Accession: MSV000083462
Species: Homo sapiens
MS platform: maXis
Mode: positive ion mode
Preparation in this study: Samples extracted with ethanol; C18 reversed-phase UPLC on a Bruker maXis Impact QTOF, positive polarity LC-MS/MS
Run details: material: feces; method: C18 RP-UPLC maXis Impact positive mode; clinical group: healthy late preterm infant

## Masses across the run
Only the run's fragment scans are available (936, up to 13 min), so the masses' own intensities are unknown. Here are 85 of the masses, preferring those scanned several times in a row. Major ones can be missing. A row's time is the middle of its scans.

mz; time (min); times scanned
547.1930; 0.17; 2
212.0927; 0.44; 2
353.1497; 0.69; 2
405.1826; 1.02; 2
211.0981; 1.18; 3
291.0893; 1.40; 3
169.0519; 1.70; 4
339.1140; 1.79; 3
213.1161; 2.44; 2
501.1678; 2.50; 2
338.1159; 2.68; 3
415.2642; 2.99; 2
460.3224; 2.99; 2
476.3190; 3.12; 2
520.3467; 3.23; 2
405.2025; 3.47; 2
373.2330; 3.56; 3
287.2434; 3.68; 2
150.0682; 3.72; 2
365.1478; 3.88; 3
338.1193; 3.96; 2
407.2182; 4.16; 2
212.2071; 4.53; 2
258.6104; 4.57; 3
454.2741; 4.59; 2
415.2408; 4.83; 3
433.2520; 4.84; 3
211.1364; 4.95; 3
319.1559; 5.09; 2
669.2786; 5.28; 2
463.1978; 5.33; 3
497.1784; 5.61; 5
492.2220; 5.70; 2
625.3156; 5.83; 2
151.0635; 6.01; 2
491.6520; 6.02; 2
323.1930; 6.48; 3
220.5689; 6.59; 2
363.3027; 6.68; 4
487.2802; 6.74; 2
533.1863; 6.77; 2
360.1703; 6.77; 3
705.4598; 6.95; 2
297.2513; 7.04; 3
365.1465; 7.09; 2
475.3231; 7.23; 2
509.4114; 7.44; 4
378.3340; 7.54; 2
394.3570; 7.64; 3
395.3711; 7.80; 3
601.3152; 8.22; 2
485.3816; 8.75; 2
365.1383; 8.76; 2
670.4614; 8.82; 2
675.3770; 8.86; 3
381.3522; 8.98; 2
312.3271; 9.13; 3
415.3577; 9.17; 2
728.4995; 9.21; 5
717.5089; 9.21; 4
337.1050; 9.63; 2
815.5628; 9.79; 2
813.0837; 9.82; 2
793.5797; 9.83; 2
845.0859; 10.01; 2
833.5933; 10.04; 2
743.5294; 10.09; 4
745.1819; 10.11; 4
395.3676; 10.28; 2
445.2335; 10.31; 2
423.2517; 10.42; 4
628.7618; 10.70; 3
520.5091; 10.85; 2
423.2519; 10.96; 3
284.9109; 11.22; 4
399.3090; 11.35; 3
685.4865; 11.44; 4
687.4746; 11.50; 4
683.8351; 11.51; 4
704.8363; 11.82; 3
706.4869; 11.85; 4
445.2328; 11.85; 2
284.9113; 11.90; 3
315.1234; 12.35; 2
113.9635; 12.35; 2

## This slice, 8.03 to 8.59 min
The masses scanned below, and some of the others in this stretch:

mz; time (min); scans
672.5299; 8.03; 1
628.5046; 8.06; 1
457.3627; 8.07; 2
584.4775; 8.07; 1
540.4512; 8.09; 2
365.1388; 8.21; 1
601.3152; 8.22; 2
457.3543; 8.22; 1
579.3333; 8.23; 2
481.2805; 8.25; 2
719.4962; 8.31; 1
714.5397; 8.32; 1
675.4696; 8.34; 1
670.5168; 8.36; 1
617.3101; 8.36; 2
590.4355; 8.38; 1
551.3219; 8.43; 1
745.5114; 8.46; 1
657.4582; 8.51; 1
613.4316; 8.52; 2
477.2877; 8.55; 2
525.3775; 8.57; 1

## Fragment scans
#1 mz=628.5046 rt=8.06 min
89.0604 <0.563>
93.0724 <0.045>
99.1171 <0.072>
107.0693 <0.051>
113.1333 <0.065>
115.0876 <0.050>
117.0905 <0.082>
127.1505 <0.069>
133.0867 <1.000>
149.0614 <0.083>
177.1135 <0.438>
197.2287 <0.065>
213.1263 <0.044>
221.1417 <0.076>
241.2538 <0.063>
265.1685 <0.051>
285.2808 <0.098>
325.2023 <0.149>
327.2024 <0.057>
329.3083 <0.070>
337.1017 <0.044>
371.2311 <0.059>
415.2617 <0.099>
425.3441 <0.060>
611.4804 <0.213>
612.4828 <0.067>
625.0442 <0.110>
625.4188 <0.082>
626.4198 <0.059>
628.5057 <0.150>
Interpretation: Likely formula C32H66O10 ([M+NH4]+, ion C32H70NO10+). A better scan would help confirm this.
Fragment ions: 628.5057 = C32H70NO10+ (precursor); 611.4804 = C32H67O10+ (NH3 lost); 371.2311 = C16H35O9+; 327.2024 = C14H31O8+; 325.2023 = C18H29O5+; 285.2808 = C18H37O2+; 241.2538 = C16H33O+; 213.1263 = C15H17O+; 197.2287 = C14H29+; 177.1135 = C8H17O4+; 149.0614 = C9H9O2+; 133.0867 = C6H13O3+; 117.0905 = C6H13O2+; 113.1333 = C8H17+; 107.0693 = C4H11O3+; 99.1171 = C7H15+; 89.0604 = C4H9O2+
Structure candidates for C32H66O10 [M+NH4]+, most likely first: CCCCCCCCCCCCCCOCCOCCOCCOCCOCCOCCOCCOCCOCCO 0.35; CCCCCCCCOCCOCCOCCOCCOCCOCCOCCOCCOCCOCCCCCC 0.04; CCCCCCCOCCOCCOCCOCCOCCOCCOCCOCCOCCOCCCCCCC 0.04; other 0.57

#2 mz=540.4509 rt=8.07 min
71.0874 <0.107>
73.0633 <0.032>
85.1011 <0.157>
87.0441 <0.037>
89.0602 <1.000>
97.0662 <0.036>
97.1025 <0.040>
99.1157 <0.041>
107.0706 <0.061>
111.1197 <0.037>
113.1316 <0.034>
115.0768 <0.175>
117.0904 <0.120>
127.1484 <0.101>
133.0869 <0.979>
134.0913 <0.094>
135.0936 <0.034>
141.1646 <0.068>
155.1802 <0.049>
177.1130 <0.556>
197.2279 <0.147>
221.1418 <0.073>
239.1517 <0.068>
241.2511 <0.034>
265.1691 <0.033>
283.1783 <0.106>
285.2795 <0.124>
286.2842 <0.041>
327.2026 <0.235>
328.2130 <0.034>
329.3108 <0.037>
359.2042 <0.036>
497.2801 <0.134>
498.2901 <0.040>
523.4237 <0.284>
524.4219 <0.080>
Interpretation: Tentative composition C28H62NO8+. A better scan would help confirm this.
Fragment ions: 524.4219 = C27H58NO8+ (CH4 lost); 523.4237 = C28H59O8+ (NH3 lost); 327.2026 = C14H31O8+; 285.2795 = C18H37O2+; 197.2279 = C14H29+; 155.1802 = C11H23+; 141.1646 = C10H21+; 127.1484 = C9H19+; 117.0904 = C6H13O2+; 115.0768 = C6H11O2+; 107.0706 = C4H11O3+; 99.1157 = C7H15+; 97.1025 = C7H13+; 85.1011 = C6H13+; 71.0874 = C5H11+
Structure candidates for C28H58O8 [M+NH4]+, most likely first: CCCCCCCCCCCCCCOCCOCCOCCOCCOCCOCCOCCO 0.30; other 0.70

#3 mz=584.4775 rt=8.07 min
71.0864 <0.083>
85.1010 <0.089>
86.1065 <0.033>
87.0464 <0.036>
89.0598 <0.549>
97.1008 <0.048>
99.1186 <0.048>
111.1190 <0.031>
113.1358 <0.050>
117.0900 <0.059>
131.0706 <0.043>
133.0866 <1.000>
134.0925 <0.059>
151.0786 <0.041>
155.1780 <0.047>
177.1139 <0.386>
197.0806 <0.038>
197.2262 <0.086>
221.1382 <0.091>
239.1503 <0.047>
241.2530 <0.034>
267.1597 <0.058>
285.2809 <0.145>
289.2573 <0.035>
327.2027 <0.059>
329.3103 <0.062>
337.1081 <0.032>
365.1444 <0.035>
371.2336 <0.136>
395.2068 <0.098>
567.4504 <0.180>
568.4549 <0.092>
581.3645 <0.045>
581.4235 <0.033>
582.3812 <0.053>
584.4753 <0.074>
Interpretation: [M+NH4]+ of C30H62O9; a weak lead is CCCCCCCCCCCCCCOCCOCCOCCOCCOCCOCCOCCOCCO or something close to it. A better scan would help confirm this.
Fragment ions: 584.4753 = C30H66NO9+ (precursor); 567.4504 = C30H63O9+ (NH3 lost); 327.2027 = C14H31O8+; 285.2809 = C18H37O2+; 267.1597 = C15H23O4+; 239.1503 = C10H23O6+; 221.1382 = C10H21O5+; 197.2262 = C14H29+; 177.1139 = C8H17O4+; 155.1780 = C11H23+; 133.0866 = C6H13O3+; 131.0706 = C6H11O3+; 117.0900 = C6H13O2+; 99.1186 = C7H15+; 97.1008 = C7H13+; 89.0598 = C4H9O2+; 85.1010 = C6H13+; 71.0864 = C5H11+

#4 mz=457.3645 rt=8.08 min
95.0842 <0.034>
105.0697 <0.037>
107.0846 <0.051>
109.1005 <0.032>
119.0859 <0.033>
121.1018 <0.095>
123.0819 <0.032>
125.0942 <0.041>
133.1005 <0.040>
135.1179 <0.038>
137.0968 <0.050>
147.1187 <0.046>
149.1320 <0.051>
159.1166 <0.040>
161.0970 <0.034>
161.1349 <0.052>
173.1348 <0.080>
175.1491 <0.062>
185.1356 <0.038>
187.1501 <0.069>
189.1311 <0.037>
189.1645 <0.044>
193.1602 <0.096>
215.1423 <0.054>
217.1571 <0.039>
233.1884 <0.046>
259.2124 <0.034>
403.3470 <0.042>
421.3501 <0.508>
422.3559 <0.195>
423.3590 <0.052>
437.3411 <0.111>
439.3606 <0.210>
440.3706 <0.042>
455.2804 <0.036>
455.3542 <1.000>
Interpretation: Tentative composition C30H47O3+. The selected precursor is its M+2 isotope peak.

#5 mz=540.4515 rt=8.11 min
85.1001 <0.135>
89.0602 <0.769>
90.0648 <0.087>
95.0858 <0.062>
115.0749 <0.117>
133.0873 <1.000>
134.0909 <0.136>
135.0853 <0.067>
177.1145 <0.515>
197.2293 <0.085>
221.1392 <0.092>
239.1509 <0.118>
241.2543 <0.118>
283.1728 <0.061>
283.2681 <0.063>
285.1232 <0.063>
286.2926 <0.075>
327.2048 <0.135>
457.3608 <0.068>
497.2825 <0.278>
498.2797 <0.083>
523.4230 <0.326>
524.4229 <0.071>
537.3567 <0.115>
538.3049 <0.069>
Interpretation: Composition C28H62NO8+; not identified further. A better scan would help confirm this.
Fragment ions: 523.4230 = C28H59O8+ (NH3 lost); 327.2048 = C14H31O8+; 241.2543 = C16H33O+; 239.1509 = C10H23O6+; 115.0749 = C6H11O2+; 95.0858 = C7H11+; 85.1001 = C6H13+

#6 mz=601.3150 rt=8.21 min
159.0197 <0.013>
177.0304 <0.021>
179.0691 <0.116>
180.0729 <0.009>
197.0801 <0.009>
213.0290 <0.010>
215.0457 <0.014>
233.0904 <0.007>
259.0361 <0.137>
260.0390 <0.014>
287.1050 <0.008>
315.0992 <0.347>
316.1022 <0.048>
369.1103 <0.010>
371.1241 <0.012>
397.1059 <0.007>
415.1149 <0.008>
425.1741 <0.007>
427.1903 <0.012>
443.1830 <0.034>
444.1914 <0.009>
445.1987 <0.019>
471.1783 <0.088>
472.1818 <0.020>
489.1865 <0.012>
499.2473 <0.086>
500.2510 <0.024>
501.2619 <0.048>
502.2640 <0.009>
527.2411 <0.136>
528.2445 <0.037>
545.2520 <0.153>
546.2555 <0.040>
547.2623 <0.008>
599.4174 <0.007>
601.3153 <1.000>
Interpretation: Likely formula C28H51O10P ([M+Na]+, ion C28H51NaO10P+). A better scan would help confirm this.
Fragment ions: 601.3153 = C28H51NaO10P+ (precursor); 545.2520 = C24H43NaO10P+ (C4H8 lost); 527.2411 = C24H41NaO9P+ (C4H10O lost); 471.1783 = C20H33NaO9P+; 443.1830 = C19H33NaO8P+

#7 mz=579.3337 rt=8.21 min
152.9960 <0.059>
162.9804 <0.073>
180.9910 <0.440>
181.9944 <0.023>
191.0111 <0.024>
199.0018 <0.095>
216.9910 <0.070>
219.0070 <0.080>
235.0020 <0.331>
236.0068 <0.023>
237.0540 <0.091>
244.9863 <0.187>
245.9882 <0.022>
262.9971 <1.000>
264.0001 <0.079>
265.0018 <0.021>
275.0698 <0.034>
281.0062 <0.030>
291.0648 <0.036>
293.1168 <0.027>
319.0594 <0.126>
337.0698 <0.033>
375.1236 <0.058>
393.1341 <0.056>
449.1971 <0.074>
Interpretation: Elutes with scan 6, and the two masses fit one molecule, C28H51O10P, as [M+Na]+ there and [M+H]+ here. So this ion is probably C28H52O10P+.

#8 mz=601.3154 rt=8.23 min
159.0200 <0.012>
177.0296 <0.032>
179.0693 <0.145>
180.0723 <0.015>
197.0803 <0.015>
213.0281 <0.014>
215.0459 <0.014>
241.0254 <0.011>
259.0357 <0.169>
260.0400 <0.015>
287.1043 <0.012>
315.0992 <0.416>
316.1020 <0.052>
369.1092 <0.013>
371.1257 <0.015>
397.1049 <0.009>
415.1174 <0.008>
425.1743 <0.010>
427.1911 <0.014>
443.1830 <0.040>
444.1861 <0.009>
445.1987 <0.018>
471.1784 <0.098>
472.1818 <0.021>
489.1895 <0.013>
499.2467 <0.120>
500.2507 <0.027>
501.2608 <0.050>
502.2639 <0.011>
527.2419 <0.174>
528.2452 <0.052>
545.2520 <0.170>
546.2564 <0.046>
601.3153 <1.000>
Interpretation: Likely formula C28H51O10P ([M+Na]+, ion C28H51NaO10P+). A better scan would help confirm this.
Fragment ions: 601.3153 = C28H51NaO10P+ (precursor); 545.2520 = C24H43NaO10P+ (C4H8 lost); 527.2419 = C24H41NaO9P+ (C4H10O lost); 471.1784 = C20H33NaO9P+; 443.1830 = C19H33NaO8P+

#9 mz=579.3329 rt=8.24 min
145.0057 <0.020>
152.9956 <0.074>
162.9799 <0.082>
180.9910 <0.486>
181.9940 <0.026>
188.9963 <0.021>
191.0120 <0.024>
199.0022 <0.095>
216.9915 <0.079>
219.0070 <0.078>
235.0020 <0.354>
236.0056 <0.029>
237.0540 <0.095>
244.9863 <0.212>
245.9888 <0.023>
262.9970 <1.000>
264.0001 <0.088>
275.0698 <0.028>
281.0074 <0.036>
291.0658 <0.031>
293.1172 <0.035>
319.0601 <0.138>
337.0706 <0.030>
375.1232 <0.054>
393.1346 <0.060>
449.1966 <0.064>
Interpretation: Comes out with scan 6, and together they fit one molecule, C28H51O10P, as [M+Na]+ there and [M+H]+ here. So this ion is probably C28H52O10P+.

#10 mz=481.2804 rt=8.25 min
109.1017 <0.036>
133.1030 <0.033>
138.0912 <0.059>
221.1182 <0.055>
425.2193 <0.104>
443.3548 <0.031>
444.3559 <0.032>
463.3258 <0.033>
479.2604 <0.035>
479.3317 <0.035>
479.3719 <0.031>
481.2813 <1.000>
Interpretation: Tentative composition C32H37N2O2+. A better scan would help confirm this.
Fragment ions: 481.2813 = C32H37N2O2+ (precursor); 425.2193 = C28H29N2O2+ (C4H8 lost); 138.0912 = C8H12NO+; 133.1030 = C10H13+; 109.1017 = C8H13+
Structure candidates for C32H36N2O2 [M+H]+, most likely first: 4-[4-(4-butoxyanilino)phenyl]-N-(4-butoxyphenyl)aniline, CCCCOc1ccc(Nc2ccc(-c3ccc(Nc4ccc(OCCCC)cc4)cc3)cc2)cc1 0.06; CCCCn1c2cc3c(=O)c4c(C)cc(C)cc4n(CCCC)c3cc2c(=O)c2c(C)cc(C)cc21 0.05; 2,5,9-tributyl-12H-quinolino[2,3-b]acridine-7,14-dione, CCCCc1ccc2[nH]c3cc4c(=O)c5cc(CCCC)ccc5n(CCCC)c4cc3c(=O)c2c1 0.03; other 0.86

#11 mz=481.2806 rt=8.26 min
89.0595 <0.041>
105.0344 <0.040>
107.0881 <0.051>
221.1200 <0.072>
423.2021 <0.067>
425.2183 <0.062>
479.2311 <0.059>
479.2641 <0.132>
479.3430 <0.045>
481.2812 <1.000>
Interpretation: Tentative composition C32H37N2O2+. A better scan would help confirm this.

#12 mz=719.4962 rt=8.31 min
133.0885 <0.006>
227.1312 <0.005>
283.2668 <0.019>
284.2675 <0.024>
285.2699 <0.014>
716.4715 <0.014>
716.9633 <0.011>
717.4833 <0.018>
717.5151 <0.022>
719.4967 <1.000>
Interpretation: Composition C36H72NaO12+; not identified further. Another ion of the same compound would help confirm this.

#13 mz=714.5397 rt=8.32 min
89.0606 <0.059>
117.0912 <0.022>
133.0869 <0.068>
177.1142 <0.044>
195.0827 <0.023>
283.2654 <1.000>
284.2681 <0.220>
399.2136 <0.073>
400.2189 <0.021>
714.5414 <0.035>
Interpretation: Likely CCCCCCCCCCCCCCCC(=O)OCCOCCOCCOCCOCCOCCOCCOCCOCCOCCO or a close isomer (C36H72O12, [M+NH4]+). Class: Fatty Acyls.
Fragment ions: 714.5414 = C36H76NO12+ (precursor); 283.2654 = C18H35O2+; 177.1142 = C8H17O4+; 133.0869 = C6H13O3+; 89.0606 = C4H9O2+

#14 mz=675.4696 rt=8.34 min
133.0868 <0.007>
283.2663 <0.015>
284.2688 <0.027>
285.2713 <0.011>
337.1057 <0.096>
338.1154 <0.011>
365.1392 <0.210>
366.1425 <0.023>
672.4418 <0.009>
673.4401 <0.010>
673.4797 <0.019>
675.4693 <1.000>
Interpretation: Composition C34H68NaO11+; not identified further. Another ion of the same compound would help confirm this.

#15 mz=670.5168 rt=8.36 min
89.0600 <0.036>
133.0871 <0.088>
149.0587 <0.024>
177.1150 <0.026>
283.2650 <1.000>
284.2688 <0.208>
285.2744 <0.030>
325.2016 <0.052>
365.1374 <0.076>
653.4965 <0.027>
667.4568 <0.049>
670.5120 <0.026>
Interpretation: [M+NH4]+ of C34H68O11; a weak lead is CCCCCCCCCCCCCCCC(=O)OCCOCCOCCOCCOCCOCCOCCOCCOCCO or something close to it.
Fragment ions: 670.5120 = C34H72NO11+ (precursor); 325.2016 = C18H29O5+; 283.2650 = C18H35O2+; 133.0871 = C6H13O3+

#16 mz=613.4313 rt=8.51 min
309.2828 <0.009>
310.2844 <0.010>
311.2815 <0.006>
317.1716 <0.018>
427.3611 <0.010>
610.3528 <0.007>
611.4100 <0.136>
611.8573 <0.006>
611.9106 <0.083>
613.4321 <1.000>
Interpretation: Tentative composition C32H62NaO9+. Another ion of the same compound would help confirm this.

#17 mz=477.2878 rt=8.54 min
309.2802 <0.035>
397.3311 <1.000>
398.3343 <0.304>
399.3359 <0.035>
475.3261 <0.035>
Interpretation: [M+Na]+ of C22H46O7S; a weak lead is 2-[2-(2-hexadecoxyethoxy)ethoxy]ethyl hydrogen sulfate, CCCCCCCCCCCCCCCCOCCOCCOCCOS(=O)(=O)O or something close to it. Class: Organic sulfuric acids and derivatives.
Fragment ions: 397.3311 = C22H46NaO4+ (SO3 lost)

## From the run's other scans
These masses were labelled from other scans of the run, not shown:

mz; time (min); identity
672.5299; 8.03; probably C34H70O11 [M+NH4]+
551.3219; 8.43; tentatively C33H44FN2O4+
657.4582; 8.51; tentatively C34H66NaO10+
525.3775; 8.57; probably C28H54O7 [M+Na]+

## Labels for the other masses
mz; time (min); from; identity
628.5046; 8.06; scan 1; probably C32H66O10 [M+NH4]+
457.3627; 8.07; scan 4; perhaps an isotope peak of C30H47O3+
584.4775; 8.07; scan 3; tentatively CCCCCCCCCCCCCCOCCOCCOCCOCCOCCOCCOCCOCCO or an isomer, C30H62O9 [M+NH4]+, usually a lab contaminant
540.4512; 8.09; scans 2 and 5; tentatively C28H62NO8+
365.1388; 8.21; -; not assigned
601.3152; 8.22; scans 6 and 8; probably C28H51O10P [M+Na]+
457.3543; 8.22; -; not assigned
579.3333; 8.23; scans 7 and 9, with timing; probably [M+H]+ of the molecule that gives 601.3152 (C28H51O10P)
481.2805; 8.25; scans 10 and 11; tentatively C32H37N2O2+
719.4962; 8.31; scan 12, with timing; probably [M+Na]+ of the molecule that gives 714.5397 (C36H72O12), usually a lab contaminant
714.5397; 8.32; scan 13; likely CCCCCCCCCCCCCCCC(=O)OCCOCCOCCOCCOCCOCCOCCOCCOCCOCCO or an isomer, C36H72O12 [M+NH4]+, usually a lab contaminant
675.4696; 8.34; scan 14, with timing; probably [M+Na]+ of the molecule that gives 670.5168 (C34H68O11), usually a lab contaminant
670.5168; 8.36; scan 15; tentatively CCCCCCCCCCCCCCCC(=O)OCCOCCOCCOCCOCCOCCOCCOCCOCCO or an isomer, C34H68O11 [M+NH4]+, usually a lab contaminant
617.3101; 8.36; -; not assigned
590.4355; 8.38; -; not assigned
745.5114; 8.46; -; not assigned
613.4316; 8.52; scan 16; tentatively C32H62NaO9+
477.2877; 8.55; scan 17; tentatively 2-[2-(2-hexadecoxyethoxy)ethoxy]ethyl hydrogen sulfate or an isomer, C22H46O7S [M+Na]+, usually a lab contaminant

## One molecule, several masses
- At 8.22 min, 2 masses probably come from one molecule, C28H51O10P: 601.3152 [M+Na]+ and 579.3333 [M+H]+.
- At 8.32 min, 2 masses probably come from one molecule, likely CCCCCCCCCCCCCCCC(=O)OCCOCCOCCOCCOCCOCCOCCOCCOCCOCCO or an isomer (C36H72O12), usually a lab contaminant: 714.5397 [M+NH4]+ and 719.4962 [M+Na]+.
- At 8.36 min, 2 masses probably come from one molecule, tentatively CCCCCCCCCCCCCCCC(=O)OCCOCCOCCOCCOCCOCCOCCOCCOCCO or an isomer (C34H68O11), usually a lab contaminant: 670.5168 [M+NH4]+ and 675.4696 [M+Na]+.